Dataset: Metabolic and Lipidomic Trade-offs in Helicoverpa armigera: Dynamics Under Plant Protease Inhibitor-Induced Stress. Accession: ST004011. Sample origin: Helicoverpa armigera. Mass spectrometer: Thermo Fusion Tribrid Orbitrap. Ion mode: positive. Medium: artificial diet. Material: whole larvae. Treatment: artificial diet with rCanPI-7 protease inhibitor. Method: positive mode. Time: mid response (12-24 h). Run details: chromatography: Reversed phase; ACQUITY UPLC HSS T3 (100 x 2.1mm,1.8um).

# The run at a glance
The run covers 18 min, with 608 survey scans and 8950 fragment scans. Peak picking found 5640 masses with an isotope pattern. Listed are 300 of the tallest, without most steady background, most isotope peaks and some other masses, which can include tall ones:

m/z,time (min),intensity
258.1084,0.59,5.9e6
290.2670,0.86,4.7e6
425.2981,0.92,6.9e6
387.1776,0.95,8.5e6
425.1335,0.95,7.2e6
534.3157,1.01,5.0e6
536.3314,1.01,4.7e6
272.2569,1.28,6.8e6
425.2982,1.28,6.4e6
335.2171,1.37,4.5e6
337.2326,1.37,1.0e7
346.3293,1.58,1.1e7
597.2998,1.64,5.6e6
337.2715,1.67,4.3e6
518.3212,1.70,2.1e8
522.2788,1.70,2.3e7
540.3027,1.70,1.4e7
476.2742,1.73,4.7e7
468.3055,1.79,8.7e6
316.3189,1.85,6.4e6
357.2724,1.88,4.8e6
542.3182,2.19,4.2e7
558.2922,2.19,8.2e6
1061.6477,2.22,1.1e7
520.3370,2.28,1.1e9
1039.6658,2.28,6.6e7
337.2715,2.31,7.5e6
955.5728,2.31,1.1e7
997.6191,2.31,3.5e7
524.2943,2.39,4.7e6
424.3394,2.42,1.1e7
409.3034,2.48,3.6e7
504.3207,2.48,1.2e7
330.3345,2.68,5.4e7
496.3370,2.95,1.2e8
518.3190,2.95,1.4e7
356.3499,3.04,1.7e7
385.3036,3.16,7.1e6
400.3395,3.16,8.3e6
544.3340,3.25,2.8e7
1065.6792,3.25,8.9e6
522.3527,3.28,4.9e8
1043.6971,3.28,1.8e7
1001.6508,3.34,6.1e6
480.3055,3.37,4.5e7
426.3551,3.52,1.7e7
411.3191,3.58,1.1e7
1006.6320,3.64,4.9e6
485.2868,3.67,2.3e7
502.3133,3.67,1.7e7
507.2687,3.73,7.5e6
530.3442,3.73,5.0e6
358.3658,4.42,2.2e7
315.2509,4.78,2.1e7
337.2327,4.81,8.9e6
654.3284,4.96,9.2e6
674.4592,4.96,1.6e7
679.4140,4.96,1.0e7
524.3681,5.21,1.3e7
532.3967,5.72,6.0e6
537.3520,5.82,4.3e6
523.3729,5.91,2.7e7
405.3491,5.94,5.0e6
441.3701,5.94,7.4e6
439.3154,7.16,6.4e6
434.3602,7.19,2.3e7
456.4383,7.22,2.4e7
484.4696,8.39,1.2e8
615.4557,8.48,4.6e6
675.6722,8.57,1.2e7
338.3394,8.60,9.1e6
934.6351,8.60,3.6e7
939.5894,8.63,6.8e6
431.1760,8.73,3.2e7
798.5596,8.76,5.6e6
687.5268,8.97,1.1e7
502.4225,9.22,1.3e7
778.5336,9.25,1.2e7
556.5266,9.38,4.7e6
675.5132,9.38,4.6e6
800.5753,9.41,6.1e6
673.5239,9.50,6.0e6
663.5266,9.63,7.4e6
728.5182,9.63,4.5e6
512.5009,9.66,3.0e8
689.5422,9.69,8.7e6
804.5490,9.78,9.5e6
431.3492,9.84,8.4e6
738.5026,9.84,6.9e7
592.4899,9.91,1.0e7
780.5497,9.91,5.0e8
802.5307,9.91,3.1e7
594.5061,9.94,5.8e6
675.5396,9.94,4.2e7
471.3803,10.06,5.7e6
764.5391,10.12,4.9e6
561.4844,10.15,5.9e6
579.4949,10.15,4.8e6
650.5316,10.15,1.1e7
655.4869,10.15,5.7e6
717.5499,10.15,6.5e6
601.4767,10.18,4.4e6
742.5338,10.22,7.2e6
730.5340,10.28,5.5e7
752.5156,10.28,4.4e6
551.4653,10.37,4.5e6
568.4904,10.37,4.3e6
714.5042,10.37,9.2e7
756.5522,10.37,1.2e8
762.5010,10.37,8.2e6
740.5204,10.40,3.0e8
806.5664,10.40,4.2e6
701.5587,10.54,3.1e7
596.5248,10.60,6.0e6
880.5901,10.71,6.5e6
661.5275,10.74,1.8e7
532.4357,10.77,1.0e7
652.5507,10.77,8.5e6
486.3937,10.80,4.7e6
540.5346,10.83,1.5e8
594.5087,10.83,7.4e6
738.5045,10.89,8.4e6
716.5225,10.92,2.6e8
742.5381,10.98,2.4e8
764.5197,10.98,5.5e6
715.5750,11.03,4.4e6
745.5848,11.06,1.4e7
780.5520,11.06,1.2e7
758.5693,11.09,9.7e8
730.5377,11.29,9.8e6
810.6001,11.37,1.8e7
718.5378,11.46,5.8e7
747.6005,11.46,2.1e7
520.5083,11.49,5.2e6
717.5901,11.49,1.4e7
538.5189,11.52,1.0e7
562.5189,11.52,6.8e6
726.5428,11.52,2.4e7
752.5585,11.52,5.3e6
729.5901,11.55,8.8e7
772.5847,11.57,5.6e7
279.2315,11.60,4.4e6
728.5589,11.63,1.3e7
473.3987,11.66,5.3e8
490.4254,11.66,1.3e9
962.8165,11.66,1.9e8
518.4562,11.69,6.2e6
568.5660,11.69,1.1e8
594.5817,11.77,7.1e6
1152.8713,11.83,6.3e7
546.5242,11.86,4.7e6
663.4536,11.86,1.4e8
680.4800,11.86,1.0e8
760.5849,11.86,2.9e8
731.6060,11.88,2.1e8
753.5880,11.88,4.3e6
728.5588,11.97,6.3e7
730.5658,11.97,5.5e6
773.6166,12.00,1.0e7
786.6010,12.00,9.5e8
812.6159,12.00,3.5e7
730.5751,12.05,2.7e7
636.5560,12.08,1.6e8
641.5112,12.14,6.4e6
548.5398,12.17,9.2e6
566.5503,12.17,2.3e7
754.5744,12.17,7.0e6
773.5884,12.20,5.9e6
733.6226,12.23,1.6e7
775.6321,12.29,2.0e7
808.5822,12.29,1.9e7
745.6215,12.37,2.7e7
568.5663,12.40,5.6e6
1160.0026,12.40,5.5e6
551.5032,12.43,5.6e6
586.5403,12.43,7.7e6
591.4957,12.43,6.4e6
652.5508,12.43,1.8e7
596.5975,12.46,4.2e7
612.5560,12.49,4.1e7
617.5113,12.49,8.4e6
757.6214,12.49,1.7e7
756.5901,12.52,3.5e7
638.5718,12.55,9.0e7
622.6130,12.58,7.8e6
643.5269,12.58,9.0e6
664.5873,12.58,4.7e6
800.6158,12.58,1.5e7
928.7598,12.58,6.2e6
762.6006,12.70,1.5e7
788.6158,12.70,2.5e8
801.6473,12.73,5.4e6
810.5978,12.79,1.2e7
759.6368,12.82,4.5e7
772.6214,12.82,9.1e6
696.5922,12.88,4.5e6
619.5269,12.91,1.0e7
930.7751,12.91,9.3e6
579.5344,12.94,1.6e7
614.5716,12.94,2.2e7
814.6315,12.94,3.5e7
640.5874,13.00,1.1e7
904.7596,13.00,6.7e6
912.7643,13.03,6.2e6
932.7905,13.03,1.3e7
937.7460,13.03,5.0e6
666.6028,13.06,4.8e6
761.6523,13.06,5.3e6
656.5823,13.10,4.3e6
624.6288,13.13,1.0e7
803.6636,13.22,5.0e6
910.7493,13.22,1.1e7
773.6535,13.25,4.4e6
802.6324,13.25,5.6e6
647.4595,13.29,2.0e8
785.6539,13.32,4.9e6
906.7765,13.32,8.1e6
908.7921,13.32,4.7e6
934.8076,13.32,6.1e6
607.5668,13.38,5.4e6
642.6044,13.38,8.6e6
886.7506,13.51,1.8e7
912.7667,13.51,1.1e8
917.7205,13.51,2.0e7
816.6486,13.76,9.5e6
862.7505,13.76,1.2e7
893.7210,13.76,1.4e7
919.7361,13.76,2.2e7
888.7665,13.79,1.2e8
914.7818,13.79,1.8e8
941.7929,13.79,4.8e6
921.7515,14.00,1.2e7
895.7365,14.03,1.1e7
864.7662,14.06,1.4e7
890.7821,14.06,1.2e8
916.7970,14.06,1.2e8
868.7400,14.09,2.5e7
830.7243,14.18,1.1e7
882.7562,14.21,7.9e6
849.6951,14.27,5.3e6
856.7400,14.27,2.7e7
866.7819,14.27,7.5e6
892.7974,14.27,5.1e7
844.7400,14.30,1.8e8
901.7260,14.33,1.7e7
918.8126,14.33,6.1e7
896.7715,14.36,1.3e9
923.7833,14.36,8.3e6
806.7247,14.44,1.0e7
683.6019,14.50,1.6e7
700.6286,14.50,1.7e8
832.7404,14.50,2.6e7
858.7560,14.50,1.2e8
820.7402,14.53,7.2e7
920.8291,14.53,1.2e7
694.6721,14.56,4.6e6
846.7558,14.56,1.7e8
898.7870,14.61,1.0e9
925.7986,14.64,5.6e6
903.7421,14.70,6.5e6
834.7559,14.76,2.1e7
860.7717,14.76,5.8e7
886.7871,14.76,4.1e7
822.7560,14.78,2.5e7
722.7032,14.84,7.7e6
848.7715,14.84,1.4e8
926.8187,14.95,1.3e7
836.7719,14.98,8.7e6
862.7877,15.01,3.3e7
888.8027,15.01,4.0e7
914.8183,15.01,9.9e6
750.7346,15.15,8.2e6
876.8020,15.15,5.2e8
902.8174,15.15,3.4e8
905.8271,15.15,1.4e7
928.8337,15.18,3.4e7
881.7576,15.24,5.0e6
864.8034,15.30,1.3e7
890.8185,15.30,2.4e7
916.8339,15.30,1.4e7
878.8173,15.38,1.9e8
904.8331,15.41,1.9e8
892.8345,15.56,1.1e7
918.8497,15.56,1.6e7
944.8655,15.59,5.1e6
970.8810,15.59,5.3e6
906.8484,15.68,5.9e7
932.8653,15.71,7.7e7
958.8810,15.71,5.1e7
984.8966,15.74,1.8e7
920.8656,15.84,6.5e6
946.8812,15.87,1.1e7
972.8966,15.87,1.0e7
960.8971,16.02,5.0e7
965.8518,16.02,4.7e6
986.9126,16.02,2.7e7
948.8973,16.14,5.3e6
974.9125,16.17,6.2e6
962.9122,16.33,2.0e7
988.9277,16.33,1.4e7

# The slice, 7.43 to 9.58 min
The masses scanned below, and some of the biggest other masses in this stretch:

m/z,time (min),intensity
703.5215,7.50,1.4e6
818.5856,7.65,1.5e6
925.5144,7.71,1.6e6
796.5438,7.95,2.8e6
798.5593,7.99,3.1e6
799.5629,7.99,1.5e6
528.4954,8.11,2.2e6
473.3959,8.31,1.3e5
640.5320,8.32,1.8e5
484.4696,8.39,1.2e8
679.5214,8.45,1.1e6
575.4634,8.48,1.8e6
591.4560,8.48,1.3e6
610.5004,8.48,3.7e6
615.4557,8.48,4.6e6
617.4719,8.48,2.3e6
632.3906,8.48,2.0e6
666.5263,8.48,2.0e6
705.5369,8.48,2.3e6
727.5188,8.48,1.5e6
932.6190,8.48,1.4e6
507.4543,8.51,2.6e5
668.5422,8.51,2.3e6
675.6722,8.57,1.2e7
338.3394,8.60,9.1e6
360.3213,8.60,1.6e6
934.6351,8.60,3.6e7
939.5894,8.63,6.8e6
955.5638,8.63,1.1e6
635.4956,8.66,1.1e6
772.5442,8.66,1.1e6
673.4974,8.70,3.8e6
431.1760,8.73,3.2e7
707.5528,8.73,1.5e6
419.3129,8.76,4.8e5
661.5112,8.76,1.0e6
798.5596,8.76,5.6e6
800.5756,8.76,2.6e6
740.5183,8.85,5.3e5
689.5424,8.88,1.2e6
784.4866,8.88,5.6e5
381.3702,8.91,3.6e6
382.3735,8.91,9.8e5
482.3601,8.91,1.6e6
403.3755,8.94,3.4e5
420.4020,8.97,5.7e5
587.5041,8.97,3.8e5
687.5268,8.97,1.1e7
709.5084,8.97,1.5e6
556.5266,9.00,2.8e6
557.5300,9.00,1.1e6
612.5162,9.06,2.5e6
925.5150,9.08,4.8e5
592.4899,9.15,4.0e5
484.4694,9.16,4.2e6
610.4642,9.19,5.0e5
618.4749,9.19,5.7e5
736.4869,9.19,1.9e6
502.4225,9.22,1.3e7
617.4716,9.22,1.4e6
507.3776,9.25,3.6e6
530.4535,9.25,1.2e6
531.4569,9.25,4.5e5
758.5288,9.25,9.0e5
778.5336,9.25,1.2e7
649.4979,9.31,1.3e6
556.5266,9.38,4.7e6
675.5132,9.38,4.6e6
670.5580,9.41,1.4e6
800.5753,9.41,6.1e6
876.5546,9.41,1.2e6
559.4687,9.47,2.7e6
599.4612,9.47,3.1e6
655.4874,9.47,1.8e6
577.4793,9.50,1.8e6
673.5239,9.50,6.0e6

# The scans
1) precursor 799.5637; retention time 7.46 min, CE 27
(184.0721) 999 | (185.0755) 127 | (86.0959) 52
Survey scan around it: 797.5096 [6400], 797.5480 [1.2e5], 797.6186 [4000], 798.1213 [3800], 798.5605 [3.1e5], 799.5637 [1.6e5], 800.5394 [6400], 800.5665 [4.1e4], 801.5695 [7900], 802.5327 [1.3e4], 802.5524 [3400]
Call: Probably PC 36:4;O, C44H80NO9P, as [M+H]+. What was isolated is the M+1 isotope of that ion.

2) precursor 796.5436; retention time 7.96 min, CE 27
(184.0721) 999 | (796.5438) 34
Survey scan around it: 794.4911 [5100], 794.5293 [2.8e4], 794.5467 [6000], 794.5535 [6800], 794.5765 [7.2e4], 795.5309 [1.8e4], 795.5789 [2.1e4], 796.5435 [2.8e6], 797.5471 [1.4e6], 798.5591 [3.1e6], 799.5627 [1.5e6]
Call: Ion C44H79NO9P+, likely [M+H]+ of C44H78NO9P; structure open.
Peak formulas, by exact mass: 184.0721 = C5H15NO4P+ | 796.5438 = C44H79NO9P+ precursor

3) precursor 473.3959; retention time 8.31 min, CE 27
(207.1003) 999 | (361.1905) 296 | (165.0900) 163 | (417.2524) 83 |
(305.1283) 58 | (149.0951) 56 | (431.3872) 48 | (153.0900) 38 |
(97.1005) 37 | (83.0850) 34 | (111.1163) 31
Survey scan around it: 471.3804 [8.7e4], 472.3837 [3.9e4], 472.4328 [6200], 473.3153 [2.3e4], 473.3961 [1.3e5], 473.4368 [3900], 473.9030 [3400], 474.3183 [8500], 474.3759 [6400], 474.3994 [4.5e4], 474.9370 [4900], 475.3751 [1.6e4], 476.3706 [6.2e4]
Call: [M+H]+ of C31H52O3; a weak lead is alpha-TOCHOPHERYL ACETATE, CC(=O)Oc1c(C)c(C)c2c(c1C)CCC(C)(CCCC(C)CCCC(C)CCCC(C)C)O2 or something close to it. Class: Prenol lipids.
Peak formulas, by exact mass: 149.0951 = C10H13O+ | 165.0900 = C10H13O2+ | 207.1003 = C12H15O3+ | 431.3872 = C29H51O2+ (loss of C2H2O)

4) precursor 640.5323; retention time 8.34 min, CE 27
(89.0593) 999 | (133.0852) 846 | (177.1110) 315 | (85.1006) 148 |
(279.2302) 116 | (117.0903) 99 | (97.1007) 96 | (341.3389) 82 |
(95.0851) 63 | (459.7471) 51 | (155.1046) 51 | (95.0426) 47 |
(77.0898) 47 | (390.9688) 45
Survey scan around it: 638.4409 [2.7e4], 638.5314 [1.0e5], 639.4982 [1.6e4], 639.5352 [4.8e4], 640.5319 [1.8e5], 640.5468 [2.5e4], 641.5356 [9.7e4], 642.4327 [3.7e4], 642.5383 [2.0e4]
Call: [M+NH4]+ of C34H70O9; a weak lead is CCCCCCCCCCCCCCCCCCOCCOCCOCCOCCOCCOCCOCCOCCO or something close to it. Class: Organooxygen compounds.
Peak formulas, by exact mass: 85.1006 = C6H13+ | 95.0851 = C7H11+ | 97.1007 = C7H13+ | 117.0903 = C6H13O2+ | 155.1046 = C9H15O2+ | 279.2302 = C18H31O2+ | 341.3389 = C22H45O2+

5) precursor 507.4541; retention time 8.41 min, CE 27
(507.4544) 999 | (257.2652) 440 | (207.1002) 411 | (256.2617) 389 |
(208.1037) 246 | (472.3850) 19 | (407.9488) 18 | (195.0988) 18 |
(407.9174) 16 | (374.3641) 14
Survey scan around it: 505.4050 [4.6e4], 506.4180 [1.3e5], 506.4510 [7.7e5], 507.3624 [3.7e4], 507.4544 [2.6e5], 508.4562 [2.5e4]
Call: Best ion formula, uncertain: C31H59N2O3+. This ion alone may not settle the call.
Peak formulas, by exact mass: 195.0988 = C11H15O3+ | 207.1002 = C12H15O3+ | 256.2617 = C16H34NO+ | 507.4544 = C31H59N2O3+ precursor

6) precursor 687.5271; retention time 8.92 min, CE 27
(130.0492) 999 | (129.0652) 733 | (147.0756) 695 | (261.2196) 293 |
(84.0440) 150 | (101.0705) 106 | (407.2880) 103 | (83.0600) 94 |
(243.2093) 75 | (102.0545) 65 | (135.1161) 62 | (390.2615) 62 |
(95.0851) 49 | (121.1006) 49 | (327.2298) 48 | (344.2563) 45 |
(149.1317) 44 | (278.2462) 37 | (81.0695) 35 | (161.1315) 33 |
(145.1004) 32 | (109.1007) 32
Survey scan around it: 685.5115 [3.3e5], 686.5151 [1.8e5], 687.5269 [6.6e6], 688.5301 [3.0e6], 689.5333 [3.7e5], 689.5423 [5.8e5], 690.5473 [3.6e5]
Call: [M+H]+ of C41H70N2O6; a weak lead is CCCCCC=CCC=CCCCCCCCC(=O)OC(C)CCCC=CCC=CCCCCCCCC(=O)NC(CCC(N)=O)C(=O)O or something close to it. Class: Carboxylic acids and derivatives.
Peak formulas, by exact mass: 83.0600 = C4H7N2+ | 84.0440 = C4H6NO+ | 95.0851 = C7H11+ | 101.0705 = C4H9N2O+ | 102.0545 = C4H8NO2+ | 121.1006 = C9H13+ | 129.0652 = C5H9N2O2+ | 130.0492 = C5H8NO3+ | 135.1161 = C10H15+ | 147.0756 = C5H11N2O3+ | 149.1317 = C11H17+ | 243.2093 = C18H27+ | 261.2196 = C18H29O+ | 344.2563 = C22H34NO2+ | 390.2615 = C23H36NO4+ | 407.2880 = C23H39N2O4+
Chance of each structure for C41H70N2O6 [M+H]+: CCCCCC=CCC=CCCCCCCCC(=O)OC(C)CCCC=CCC=CCCCCCCCC(=O)NC(CCC(N)=O)C(=O)O (0.29) | CCCCCC=CCC=CCCCCCCCC(=O)OC(C=CCC=CCCCCC)CCCCCCC(=O)NC(CCC(N)=O)C(=O)O (in silico) (0.04) | other (0.67)

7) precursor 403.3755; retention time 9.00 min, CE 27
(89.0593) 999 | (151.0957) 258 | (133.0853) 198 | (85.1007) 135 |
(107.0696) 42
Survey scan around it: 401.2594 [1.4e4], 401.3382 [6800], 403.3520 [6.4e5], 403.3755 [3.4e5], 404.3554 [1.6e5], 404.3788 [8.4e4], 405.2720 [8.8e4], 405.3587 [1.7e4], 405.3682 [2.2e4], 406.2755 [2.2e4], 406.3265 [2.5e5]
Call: [M+H]+ of C24H50O4; a weak lead is 2-[2-(2-octadecoxyethoxy)ethoxy]ethanol, CCCCCCCCCCCCCCCCCCOCCOCCOCCO or something close to it. The spectrum may be mixed.
Peak formulas, by exact mass: 85.1007 = C6H13+ | 107.0696 = C4H11O3+ | 151.0957 = C6H15O4+

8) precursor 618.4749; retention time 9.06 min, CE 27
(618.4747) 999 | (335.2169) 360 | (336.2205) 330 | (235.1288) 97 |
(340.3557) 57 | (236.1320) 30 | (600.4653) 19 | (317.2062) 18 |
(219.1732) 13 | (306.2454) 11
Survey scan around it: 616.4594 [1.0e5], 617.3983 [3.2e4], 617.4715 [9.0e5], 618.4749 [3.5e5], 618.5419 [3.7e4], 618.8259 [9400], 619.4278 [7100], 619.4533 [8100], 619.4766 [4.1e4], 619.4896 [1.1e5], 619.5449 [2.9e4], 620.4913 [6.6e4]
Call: Ion C36H66NaO6+, likely [M+Na]+ of C36H66O6; structure open. What was isolated is the M+1 isotope of that ion.

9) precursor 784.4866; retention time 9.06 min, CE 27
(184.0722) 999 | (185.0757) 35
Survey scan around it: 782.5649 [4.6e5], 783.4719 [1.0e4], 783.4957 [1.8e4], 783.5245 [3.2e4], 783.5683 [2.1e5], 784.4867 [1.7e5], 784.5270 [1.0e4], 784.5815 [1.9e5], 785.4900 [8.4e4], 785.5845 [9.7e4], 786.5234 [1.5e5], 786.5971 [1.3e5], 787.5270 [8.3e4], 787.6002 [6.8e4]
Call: Ion formula C45H71NO8P+; adduct and structure open. This scan alone may not settle the call. The spectrum may be mixed.
Peak formulas, by exact mass: 184.0722 = C5H15NO4P+

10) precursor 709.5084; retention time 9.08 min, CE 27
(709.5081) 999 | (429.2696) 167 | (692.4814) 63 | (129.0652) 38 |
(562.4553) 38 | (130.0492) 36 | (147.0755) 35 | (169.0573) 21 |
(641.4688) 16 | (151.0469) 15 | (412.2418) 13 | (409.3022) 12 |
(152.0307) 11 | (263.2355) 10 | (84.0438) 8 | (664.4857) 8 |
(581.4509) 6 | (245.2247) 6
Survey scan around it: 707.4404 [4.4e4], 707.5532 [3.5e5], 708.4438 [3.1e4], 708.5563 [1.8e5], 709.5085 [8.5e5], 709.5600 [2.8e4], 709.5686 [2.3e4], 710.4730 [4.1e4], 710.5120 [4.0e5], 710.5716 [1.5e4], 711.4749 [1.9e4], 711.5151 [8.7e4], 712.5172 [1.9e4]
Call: Comes out with scan 6, and together they fit one molecule, C41H70N2O6, as [M+H]+ there and [M+Na]+ here. The ion is then C41H70N2NaO6+.
Peak formulas, by exact mass: 84.0438 = C4H6NO+ | 130.0492 = C5H8NO3+ | 151.0469 = C5H8N2NaO2+ | 152.0307 = C5H7NNaO3+ | 169.0573 = C5H10N2NaO3+ | 664.4857 = C40H67NNaO5+ (loss of CH3NO) | 692.4814 = C41H67NNaO6+ (loss of NH3) | 709.5081 = C41H70N2NaO6+ precursor
Chance of each structure for C41H70N2O6 [M+Na]+: CCCCCC=CCC=CCCCCCCCC(=O)OC(C)CCCC=CCC=CCCCCCCCC(=O)NC(CCC(N)=O)C(=O)O (0.35) | other (0.65)

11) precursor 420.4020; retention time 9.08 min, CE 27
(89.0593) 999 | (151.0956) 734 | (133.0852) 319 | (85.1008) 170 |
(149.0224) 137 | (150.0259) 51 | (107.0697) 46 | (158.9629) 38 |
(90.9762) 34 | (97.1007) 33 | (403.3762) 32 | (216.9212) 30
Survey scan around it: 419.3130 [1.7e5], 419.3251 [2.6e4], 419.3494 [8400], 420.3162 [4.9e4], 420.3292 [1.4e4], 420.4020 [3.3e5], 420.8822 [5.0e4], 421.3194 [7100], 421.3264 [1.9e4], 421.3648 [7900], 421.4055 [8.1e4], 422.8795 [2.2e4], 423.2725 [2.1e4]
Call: Comes out with scan 7, and together they fit one molecule, C24H50O4, as [M+H]+ there and [M+NH4]+ here. That would make the ion C24H54NO4+.
Peak formulas, by exact mass: 85.1008 = C6H13+ | 107.0697 = C4H11O3+ | 151.0956 = C6H15O4+

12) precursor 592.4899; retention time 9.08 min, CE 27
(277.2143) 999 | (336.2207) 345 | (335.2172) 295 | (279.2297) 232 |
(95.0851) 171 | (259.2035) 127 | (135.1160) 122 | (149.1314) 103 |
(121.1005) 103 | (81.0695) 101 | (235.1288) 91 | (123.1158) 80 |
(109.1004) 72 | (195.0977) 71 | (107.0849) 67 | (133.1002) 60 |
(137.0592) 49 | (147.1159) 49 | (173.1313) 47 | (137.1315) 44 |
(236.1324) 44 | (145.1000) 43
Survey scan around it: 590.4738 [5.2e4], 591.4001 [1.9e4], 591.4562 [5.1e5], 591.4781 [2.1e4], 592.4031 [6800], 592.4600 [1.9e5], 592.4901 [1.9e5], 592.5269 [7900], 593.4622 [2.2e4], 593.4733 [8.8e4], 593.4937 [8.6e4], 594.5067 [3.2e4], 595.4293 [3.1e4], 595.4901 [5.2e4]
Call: Ion C36H66NO5+, likely [M+NH4]+ of C36H62O5; structure open. The spectrum may be mixed.
Peak formulas, by exact mass: 81.0695 = C6H9+ | 95.0851 = C7H11+ | 107.0849 = C8H11+ | 109.1004 = C8H13+ | 121.1005 = C9H13+ | 123.1158 = C9H15+ | 133.1002 = C10H13+ | 135.1160 = C10H15+ | 137.0592 = C8H9O2+ | 137.1315 = C10H17+ | 145.1000 = C11H13+ | 147.1159 = C11H15+ | 149.1314 = C11H17+ | 173.1313 = C13H17+ | 235.1288 = C14H19O3+ | 259.2035 = C18H27O+ | 277.2143 = C18H29O2+ | 279.2297 = C18H31O2+ | 335.2172 = C20H31O4+

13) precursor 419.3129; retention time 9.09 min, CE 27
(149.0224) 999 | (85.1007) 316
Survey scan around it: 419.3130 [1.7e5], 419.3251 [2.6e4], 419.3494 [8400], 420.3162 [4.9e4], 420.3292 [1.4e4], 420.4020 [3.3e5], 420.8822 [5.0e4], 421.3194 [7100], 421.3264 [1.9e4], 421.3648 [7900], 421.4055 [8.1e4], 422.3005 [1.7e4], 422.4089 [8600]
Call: [M+H]+ of C26H42O4; a weak lead is Diisononyl phthalate, CC(C)CCCCCCOC(=O)c1ccccc1C(=O)OCCCCCCC(C)C or something close to it. Class: Benzene and substituted derivatives.
Peak formulas, by exact mass: 85.1007 = C6H13+ | 149.0224 = C8H5O3+

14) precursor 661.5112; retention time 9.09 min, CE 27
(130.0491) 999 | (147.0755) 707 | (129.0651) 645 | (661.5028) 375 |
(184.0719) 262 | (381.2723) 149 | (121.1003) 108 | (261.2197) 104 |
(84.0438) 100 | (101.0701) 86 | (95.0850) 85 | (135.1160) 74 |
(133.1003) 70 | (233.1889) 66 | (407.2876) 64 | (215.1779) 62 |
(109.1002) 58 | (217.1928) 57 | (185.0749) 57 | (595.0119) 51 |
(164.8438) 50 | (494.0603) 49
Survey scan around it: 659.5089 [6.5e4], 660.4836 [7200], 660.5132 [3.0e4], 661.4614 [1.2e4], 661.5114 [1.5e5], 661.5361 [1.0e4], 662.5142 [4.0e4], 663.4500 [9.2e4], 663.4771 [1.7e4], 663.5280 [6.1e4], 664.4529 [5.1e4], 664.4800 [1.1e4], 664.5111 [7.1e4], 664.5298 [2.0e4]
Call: Ion C39H69N2O6+, likely [M+H]+ of C39H68N2O6; structure open.
Peak formulas, by exact mass: 84.0438 = C4H6NO+ | 95.0850 = C7H11+ | 101.0701 = C4H9N2O+ | 109.1002 = C8H13+ | 121.1003 = C9H13+ | 129.0651 = C5H9N2O2+ | 130.0491 = C5H8NO3+ | 133.1003 = C10H13+ | 135.1160 = C10H15+ | 147.0755 = C5H11N2O3+ | 215.1779 = C16H23+ | 217.1928 = C16H25+ | 233.1889 = C16H25O+ | 261.2197 = C18H29O+ | 381.2723 = C21H37N2O4+ | 407.2876 = C23H39N2O4+
Chance of each structure for C39H68N2O6 [M+H]+: CCCCCC=CCC=CCCCCCCCC(=O)OC(C=CCCCCCC)CCCCCCC(=O)NC(CCC(N)=O)C(=O)O (in silico) (0.09) | CCCCCC=CCC=CC(CCCCCCC(=O)NC(CCC(N)=O)C(=O)O)OC(=O)CCCCCCCC=CCCCCCC (in silico) (0.06) | other (0.85)

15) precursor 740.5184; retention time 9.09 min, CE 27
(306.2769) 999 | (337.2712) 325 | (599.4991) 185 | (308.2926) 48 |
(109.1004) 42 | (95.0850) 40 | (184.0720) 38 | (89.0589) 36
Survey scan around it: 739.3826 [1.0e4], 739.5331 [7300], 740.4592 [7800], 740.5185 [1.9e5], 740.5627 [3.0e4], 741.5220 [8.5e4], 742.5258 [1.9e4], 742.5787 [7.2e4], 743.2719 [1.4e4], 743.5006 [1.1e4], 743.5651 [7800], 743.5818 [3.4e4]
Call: Ion C41H75NO8P+, likely [M+H]+ of C41H74NO8P; structure open. Class: Glycerophospholipids.
Peak formulas, by exact mass: 109.1004 = C8H13+ | 306.2769 = C20H36NO+ | 308.2926 = C20H38NO+ | 337.2712 = C21H37O3+ | 599.4991 = C39H67O4+

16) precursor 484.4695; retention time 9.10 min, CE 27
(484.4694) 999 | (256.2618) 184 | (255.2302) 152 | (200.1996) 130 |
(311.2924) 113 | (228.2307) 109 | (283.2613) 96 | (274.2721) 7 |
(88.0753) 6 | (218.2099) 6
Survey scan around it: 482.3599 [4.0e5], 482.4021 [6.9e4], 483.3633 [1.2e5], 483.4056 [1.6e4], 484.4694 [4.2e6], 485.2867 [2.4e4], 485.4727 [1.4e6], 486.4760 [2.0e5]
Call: Best ion formula, uncertain: C30H62NO3+.
Peak formulas, by exact mass: 200.1996 = C12H26NO+ | 228.2307 = C14H30NO+ | 255.2302 = C16H31O2+ | 256.2618 = C16H34NO+ | 283.2613 = C18H35O2+ | 311.2924 = C20H39O2+ | 484.4694 = C30H62NO3+ precursor

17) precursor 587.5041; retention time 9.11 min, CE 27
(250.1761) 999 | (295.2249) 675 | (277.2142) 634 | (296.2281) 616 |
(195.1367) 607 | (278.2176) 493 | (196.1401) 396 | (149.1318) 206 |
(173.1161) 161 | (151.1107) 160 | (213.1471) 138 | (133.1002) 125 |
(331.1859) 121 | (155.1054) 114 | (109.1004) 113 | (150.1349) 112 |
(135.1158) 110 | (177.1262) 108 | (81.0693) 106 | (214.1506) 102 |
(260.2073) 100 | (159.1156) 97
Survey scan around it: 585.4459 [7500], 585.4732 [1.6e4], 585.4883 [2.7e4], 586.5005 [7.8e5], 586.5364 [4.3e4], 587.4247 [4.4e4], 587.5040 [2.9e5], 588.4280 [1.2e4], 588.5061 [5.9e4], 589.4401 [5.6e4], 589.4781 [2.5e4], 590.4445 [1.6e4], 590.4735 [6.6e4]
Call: Ion C34H68NO6+, likely [M+NH4]+ of C34H64O6; structure open. Class: Fatty Acyls. What was isolated is the M+1 isotope of that ion.

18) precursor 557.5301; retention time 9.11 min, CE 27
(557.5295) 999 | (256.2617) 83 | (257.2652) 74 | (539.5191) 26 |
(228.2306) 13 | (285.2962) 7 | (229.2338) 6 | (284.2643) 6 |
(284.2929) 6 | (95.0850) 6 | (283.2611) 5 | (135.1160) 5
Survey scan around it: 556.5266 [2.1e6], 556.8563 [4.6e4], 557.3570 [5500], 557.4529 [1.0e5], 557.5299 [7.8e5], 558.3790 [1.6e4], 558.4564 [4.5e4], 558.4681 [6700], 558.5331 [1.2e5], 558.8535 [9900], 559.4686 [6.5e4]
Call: A weak lead: Cer 34:0;O3, C34H69NO4, [M+H]+. What was isolated is the M+1 isotope of that ion.

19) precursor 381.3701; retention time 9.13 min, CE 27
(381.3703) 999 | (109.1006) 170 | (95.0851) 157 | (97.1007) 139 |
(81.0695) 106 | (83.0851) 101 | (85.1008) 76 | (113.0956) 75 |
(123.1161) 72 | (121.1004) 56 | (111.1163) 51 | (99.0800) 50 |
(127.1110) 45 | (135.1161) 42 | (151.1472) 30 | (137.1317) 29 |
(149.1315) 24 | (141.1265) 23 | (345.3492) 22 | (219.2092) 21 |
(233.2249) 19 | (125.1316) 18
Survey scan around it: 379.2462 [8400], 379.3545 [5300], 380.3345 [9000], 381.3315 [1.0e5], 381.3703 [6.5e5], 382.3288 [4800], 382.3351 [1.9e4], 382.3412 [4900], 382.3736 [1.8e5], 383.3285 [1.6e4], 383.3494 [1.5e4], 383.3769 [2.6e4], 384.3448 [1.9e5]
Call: Ion C25H49O2+, likely [M+H]+ of C25H48O2; structure open.
Peak formulas, by exact mass: 81.0695 = C6H9+ | 83.0851 = C6H11+ | 85.1008 = C6H13+ | 95.0851 = C7H11+ | 97.1007 = C7H13+ | 99.0800 = C6H11O+ | 109.1006 = C8H13+ | 111.1163 = C8H15+ | 113.0956 = C7H13O+ | 121.1004 = C9H13+ | 123.1161 = C9H15+ | 125.1316 = C9H17+ | 127.1110 = C8H15O+ | 135.1161 = C10H15+ | 137.1317 = C10H17+ | 141.1265 = C9H17O+ | 149.1315 = C11H17+ | 151.1472 = C11H19+ | 345.3492 = C25H45+ (loss of 2 H2O) | 381.3703 = C25H49O2+ precursor

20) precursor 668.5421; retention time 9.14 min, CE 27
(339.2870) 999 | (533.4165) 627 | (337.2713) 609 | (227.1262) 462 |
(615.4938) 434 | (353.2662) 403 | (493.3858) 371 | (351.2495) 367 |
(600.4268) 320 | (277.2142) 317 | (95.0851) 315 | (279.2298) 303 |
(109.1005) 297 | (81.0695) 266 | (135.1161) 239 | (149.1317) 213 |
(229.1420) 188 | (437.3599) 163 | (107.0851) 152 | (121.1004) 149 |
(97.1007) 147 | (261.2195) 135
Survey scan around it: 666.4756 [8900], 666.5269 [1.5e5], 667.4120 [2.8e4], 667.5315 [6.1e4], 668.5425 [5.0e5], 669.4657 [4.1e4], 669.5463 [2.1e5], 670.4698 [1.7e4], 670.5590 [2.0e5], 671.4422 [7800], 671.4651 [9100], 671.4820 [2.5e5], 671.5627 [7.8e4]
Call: Best ion formula, uncertain: C39H74NO7+.
Peak formulas, by exact mass: 81.0695 = C6H9+ | 95.0851 = C7H11+ | 97.1007 = C7H13+ | 107.0851 = C8H11+ | 109.1005 = C8H13+ | 121.1004 = C9H13+ | 135.1161 = C10H15+ | 149.1317 = C11H17+ | 227.1262 = C12H19O4+ | 229.1420 = C12H21O4+ | 261.2195 = C18H29O+ | 277.2142 = C18H29O2+ | 279.2298 = C18H31O2+ | 337.2713 = C21H37O3+ | 339.2870 = C21H39O3+ | 351.2495 = C21H35O4+ | 353.2662 = C21H37O4+ | 437.3599 = C27H49O4+ | 493.3858 = C30H53O5+ | 615.4938 = C39H67O5+ (loss of 2 H2O + NH3)

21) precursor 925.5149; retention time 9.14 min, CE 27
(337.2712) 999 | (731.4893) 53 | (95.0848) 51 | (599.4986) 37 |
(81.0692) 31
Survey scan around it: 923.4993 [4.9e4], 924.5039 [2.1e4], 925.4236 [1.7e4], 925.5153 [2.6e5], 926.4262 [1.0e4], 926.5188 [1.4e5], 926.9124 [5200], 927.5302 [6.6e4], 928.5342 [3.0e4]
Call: [M+H]+ of C45H82O15P2; probably DLCL 36:4, CCCCCC=CC=CCCCCCCCCC(=O)OCC(O)COP(=O)(O)OCC(O)COP(=O)(O)OCC(O)COC(=O)CCCCCCCCC=CC=CCCCCC or a near isomer.
Peak formulas, by exact mass: 95.0848 = C7H11+ | 337.2712 = C21H37O3+
Chance of each structure for C45H82O15P2 [M+H]+: DLCL 36:4, CCCCCC=CC=CCCCCCCCCC(=O)OCC(O)COP(=O)(O)OCC(O)COP(=O)(O)OCC(O)COC(=O)CCCCCCCCC=CC=CCCCCC (0.39) | other (0.61)

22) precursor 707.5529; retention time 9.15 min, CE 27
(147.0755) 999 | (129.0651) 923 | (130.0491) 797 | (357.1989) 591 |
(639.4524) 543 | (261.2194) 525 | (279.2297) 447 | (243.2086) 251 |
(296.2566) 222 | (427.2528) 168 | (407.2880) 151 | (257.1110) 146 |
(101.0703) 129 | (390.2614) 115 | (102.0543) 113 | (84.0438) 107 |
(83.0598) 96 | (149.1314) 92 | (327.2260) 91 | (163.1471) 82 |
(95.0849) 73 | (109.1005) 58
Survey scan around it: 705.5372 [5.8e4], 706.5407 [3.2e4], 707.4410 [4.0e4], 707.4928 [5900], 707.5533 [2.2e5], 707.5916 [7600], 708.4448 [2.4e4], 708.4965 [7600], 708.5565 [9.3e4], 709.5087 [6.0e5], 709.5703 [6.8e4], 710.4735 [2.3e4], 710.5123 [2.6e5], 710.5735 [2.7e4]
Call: Best ion formula, uncertain: C41H75N2O7+.
Peak formulas, by exact mass: 83.0598 = C4H7N2+ | 84.0438 = C4H6NO+ | 95.0849 = C7H11+ | 101.0703 = C4H9N2O+ | 102.0543 = C4H8NO2+ | 109.1005 = C8H13+ | 129.0651 = C5H9N2O2+ | 130.0491 = C5H8NO3+ | 147.0755 = C5H11N2O3+ | 149.1314 = C11H17+ | 163.1471 = C12H19+ | 243.2086 = C18H27+ | 257.1110 = C11H17N2O5+ | 261.2194 = C18H29O+ | 296.2566 = C18H34NO2+ | 327.2260 = C17H31N2O4+ | 357.1989 = C17H29N2O6+ | 390.2614 = C23H36NO4+ | 407.2880 = C23H39N2O4+

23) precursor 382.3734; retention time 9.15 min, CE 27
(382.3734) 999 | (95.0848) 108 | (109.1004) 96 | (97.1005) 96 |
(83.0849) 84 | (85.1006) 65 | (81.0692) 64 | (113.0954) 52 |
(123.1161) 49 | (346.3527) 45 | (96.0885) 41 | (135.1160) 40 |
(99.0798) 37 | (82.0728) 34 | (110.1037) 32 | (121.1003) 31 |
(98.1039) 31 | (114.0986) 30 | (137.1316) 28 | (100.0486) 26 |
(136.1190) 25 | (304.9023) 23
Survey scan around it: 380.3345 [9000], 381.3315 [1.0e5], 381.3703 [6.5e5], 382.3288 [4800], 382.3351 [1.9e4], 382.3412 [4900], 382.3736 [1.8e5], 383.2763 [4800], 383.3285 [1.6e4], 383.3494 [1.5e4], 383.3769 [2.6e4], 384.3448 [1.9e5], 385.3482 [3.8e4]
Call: Ion C25H49O2+, likely [M+H]+ of C25H48O2; structure open. What was isolated is the M+1 isotope of that ion.

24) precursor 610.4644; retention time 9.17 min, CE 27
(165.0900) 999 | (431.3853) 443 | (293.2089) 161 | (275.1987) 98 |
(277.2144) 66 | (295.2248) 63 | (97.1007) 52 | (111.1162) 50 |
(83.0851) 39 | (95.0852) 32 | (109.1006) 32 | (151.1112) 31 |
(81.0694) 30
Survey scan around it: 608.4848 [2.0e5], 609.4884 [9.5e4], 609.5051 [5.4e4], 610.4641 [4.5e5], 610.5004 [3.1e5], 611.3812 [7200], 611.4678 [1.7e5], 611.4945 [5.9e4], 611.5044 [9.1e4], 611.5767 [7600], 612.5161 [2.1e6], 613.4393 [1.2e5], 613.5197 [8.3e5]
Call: Ion C35H64NO7+, likely [M+NH4]+ of C35H60O7; structure open. Class: Prenol lipids.
Peak formulas, by exact mass: 97.1007 = C7H13+ | 111.1162 = C8H15+ | 165.0900 = C10H13O2+ | 275.1987 = C18H27O2+ | 277.2144 = C18H29O2+ | 293.2089 = C18H29O3+ | 295.2248 = C18H31O3+ | 431.3853 = C29H51O2+
Chance of each structure for C35H60O7 [M+NH4]+: Cc1c(C)c2c(c(C)c1OC1OC(CO)C(O)C(O)C1O)CCC(C)(CCCC(C)CCCC(C)CCCC(C)C)O2 (0.47) | Cc1c(C)c2c(c(C)c1OC1OC(C(O)CO)C(O)C1O)CCC(C)(CCCC(C)CCCC(C)CCCC(C)C)O2 (0.10) | Cc1cc(COC2OC(CO)C(O)C(O)C2O)c(C)c2c1CCC(C)(CCCC(C)CCCC(C)CCCC(C)C)O2 (0.07) | Cc1c(C)c2c(c(C)c1OC(=O)OCC(CO)(CO)CO)CCC(C)(CCCC(C)CCCC(C)CCCC(C)C)O2 (0.05) | Cc1c(C)c2c(c(C)c1OC(=O)OCC(O)C(C)(O)CO)CCC(C)(CCCC(C)CCCC(C)CCCC(C)C)O2 (0.03) | other (0.28)

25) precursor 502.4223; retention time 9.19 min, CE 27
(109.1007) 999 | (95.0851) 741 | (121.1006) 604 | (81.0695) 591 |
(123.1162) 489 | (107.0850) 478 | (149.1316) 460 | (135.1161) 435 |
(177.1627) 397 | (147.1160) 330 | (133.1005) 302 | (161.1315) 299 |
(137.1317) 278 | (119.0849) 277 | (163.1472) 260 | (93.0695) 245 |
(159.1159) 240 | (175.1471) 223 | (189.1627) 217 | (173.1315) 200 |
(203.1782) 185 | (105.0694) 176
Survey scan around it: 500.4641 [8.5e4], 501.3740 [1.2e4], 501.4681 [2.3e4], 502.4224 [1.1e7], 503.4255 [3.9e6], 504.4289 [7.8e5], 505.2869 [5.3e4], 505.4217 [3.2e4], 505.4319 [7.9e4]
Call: Ion C32H56NO3+, likely [M+NH4]+ of C32H52O3; structure open.
Peak formulas, by exact mass: 81.0695 = C6H9+ | 93.0695 = C7H9+ | 95.0851 = C7H11+ | 105.0694 = C8H9+ | 107.0850 = C8H11+ | 109.1007 = C8H13+ | 119.0849 = C9H11+ | 121.1006 = C9H13+ | 123.1162 = C9H15+ | 133.1005 = C10H13+ | 135.1161 = C10H15+ | 137.1317 = C10H17+ | 147.1160 = C11H15+ | 149.1316 = C11H17+ | 159.1159 = C12H15+ | 161.1315 = C12H17+ | 163.1472 = C12H19+ | 173.1315 = C13H17+ | 175.1471 = C13H19+ | 177.1627 = C13H21+ | 189.1627 = C14H21+ | 203.1782 = C15H23+

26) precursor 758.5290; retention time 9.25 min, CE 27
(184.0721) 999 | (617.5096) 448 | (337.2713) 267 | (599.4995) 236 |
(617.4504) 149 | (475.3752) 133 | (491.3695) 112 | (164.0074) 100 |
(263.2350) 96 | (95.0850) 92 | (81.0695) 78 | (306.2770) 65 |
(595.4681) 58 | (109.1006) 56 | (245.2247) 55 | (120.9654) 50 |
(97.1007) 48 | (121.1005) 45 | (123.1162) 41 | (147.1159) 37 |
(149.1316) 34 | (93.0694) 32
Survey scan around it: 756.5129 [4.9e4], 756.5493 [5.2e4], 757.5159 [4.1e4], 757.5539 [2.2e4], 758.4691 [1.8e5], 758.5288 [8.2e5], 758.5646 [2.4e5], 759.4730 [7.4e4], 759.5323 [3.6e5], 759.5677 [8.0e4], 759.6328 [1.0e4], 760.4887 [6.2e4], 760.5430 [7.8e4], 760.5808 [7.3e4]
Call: Ion formula C41H77NO9P+; adduct and structure open. Class: Glycerophospholipids.
Peak formulas, by exact mass: 81.0695 = C6H9+ | 95.0850 = C7H11+ | 97.1007 = C7H13+ | 109.1006 = C8H13+ | 121.1005 = C9H13+ | 123.1162 = C9H15+ | 184.0721 = C5H15NO4P+ | 245.2247 = C18H29+ | 263.2350 = C18H31O+ | 306.2770 = C20H36NO+ | 337.2713 = C21H37O3+ | 475.3752 = C30H51O4+ | 491.3695 = C30H51O5+ | 599.4995 = C39H67O4+ | 617.4504 = C34H66O7P+ | 617.5096 = C39H69O5+

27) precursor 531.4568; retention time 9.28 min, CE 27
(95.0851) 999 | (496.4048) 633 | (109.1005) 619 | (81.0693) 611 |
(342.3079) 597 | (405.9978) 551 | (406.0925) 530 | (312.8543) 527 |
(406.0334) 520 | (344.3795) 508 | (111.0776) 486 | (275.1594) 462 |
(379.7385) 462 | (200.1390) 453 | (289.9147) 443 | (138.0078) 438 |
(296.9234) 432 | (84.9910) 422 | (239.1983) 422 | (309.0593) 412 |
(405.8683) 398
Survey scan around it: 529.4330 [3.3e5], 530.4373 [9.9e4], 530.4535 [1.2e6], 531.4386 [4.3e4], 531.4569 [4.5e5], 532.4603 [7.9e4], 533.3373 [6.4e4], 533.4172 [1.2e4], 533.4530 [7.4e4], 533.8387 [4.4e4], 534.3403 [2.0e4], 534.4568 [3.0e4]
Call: Best ion formula, uncertain: C33H59N2O3+. This ion alone may not settle the call.

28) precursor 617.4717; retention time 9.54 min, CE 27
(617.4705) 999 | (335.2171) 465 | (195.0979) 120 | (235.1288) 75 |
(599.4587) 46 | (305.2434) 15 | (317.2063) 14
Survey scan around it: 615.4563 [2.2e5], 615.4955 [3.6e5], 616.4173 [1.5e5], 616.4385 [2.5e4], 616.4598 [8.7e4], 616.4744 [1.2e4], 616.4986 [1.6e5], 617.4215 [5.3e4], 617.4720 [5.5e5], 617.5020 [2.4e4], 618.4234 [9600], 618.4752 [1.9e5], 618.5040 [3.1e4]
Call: Ion C36H66NaO6+, likely [M+Na]+ of C36H66O6; structure open. Class: Fatty Acyls.
Peak formulas, by exact mass: 195.0979 = C9H16NaO3+ | 235.1288 = C12H20NaO3+ | 599.4587 = C36H64NaO5+ (loss of H2O) | 617.4705 = C36H66NaO6+ precursor

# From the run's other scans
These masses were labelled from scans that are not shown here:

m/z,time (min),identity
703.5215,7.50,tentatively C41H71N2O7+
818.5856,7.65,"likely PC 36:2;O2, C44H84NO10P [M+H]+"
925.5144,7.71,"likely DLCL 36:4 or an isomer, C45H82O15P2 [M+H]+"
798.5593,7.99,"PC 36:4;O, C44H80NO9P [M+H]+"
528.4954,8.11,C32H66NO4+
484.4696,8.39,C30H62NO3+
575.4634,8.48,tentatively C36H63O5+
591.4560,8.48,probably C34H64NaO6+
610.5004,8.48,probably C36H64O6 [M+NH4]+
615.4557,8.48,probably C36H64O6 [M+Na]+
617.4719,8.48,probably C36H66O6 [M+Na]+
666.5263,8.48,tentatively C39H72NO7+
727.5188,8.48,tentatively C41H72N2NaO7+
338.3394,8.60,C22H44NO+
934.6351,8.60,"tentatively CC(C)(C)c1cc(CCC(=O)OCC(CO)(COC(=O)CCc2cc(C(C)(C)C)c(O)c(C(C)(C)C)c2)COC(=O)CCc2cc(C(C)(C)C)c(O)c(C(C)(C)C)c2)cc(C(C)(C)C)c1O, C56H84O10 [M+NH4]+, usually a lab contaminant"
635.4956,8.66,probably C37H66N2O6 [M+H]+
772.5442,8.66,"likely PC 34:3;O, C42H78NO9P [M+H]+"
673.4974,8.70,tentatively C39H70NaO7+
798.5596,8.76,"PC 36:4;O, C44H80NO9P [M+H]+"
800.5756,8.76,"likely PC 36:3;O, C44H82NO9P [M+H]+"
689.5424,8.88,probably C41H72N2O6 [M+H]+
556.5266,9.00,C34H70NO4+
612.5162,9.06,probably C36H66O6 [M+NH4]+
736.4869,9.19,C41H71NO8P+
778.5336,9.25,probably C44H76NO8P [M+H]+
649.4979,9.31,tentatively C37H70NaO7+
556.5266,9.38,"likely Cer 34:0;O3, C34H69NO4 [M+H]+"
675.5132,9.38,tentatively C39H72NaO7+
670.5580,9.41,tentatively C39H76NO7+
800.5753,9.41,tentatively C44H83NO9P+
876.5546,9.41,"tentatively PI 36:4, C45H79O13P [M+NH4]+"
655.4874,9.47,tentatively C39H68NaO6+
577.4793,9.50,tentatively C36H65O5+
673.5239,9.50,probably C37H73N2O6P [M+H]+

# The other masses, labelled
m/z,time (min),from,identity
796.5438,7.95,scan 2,probably C44H78NO9P [M+H]+
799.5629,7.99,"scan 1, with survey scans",probably an isotope peak of 798.5593
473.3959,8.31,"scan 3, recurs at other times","tentatively alpha-TOCHOPHERYL ACETATE or an isomer, C31H52O3 [M+H]+ (perhaps background, or a peak's tail)"
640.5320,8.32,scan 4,"tentatively CCCCCCCCCCCCCCCCCCOCCOCCOCCOCCOCCOCCOCCOCCO or an isomer, C34H70O9 [M+NH4]+, usually a lab contaminant"
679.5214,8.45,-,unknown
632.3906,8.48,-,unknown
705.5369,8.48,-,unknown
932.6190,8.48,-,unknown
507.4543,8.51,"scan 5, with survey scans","probably an isotope peak of 506.4510, and not the ion that its scan alone suggests"
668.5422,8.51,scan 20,tentatively C39H74NO7+
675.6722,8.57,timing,probably [2M+H]+ of the molecule that gives 338.3394 (C22H43NO)
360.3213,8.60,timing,probably [M+Na]+ of the molecule that gives 338.3394 (C22H43NO)
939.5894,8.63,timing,"probably [M+Na]+ of the molecule that gives 934.6351 (C56H84O10), usually a lab contaminant"
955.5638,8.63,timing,"probably [M+K]+ of the molecule that gives 934.6351 (C56H84O10), usually a lab contaminant"
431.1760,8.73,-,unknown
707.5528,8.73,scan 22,tentatively C41H75N2O7+
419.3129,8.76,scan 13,"tentatively Diisononyl phthalate or an isomer, C26H42O4 [M+H]+, usually a lab contaminant"
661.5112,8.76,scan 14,probably C39H68N2O6 [M+H]+
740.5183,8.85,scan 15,probably C41H74NO8P [M+H]+
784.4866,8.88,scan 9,probably C45H71NO8P+ (the spectrum may be mixed)
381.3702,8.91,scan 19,probably C25H48O2 [M+H]+
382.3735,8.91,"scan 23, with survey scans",probably an isotope peak of 381.3702
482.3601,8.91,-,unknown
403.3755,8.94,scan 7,"tentatively 2-[2-(2-octadecoxyethoxy)ethoxy]ethanol or an isomer, C24H50O4 [M+H]+ (the spectrum may be mixed), usually a lab contaminant"
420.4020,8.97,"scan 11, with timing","probably [M+NH4]+ of the molecule that gives 403.3755 (tentatively 2-[2-(2-octadecoxyethoxy)ethoxy]ethanol or an isomer), usually a lab contaminant"
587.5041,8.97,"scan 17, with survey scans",probably an isotope peak of 586.5007
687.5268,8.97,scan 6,"tentatively CCCCCC=CCC=CCCCCCCCC(=O)OC(C)CCCC=CCC=CCCCCCCCC(=O)NC(CCC(N)=O)C(=O)O or an isomer, C41H70N2O6 [M+H]+"
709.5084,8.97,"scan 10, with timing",probably [M+Na]+ of the molecule that gives 687.5268 (C41H70N2O6)
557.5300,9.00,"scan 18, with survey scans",probably an isotope peak of 556.5266
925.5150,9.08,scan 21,"likely DLCL 36:4 or an isomer, C45H82O15P2 [M+H]+"
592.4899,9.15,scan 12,probably C36H62O5 [M+NH4]+ (the spectrum may be mixed)
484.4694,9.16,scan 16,tentatively C30H62NO3+
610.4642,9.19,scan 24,probably C35H60O7 [M+NH4]+
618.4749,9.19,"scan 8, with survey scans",probably an isotope peak of 617.4716
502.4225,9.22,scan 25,probably C32H52O3 [M+NH4]+
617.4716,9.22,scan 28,probably C36H66O6 [M+Na]+
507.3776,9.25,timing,probably [M+Na]+ of the molecule that gives 502.4225 (C32H52O3)
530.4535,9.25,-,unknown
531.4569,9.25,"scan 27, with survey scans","probably an isotope peak of 530.4535, and not the ion that its scan alone suggests"
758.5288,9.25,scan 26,C41H77NO9P+
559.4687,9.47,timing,probably [M+H-H2O]+ of the molecule that gives 577.4793 (tentatively C36H64O5)
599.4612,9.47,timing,probably [M+Na]+ of the molecule that gives 577.4793 (tentatively C36H64O5)

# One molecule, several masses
- At 8.60 min, 3 masses probably come from one molecule, tentatively CC(C)(C)c1cc(CCC(=O)OCC(CO)(COC(=O)CCc2cc(C(C)(C)C)c(O)c(C(C)(C)C)c2)COC(=O)CCc2cc(C(C)(C)C)c(O)c(C(C)(C)C)c2)cc(C(C)(C)C)c1O (C56H84O10), usually a lab contaminant: 934.6351 [M+NH4]+, 939.5894 [M+Na]+ and 955.5638 [M+K]+.
- At 8.60 min, 3 masses probably come from one molecule, C22H43NO: 338.3394 [M+H]+, 360.3213 [M+Na]+ and 675.6722 [2M+H]+.
- At 8.94 min, 2 masses probably come from one molecule, tentatively 2-[2-(2-octadecoxyethoxy)ethoxy]ethanol or an isomer (C24H50O4), usually a lab contaminant: 403.3755 [M+H]+ and 420.4020 [M+NH4]+.
- At 8.97 min, 2 masses probably come from one molecule, tentatively CCCCCC=CCC=CCCCCCCCC(=O)OC(C)CCCC=CCC=CCCCCCCCC(=O)NC(CCC(N)=O)C(=O)O or an isomer (C41H70N2O6): 687.5268 [M+H]+ and 709.5084 [M+Na]+.
- At 9.22 min, 2 masses probably come from one molecule, C32H52O3: 502.4225 [M+NH4]+ and 507.3776 [M+Na]+.
- At 9.50 min, 3 masses probably come from one molecule, C36H64O5: 577.4793 [M+H]+, 599.4612 [M+Na]+ and 559.4687 [M+H-H2O]+.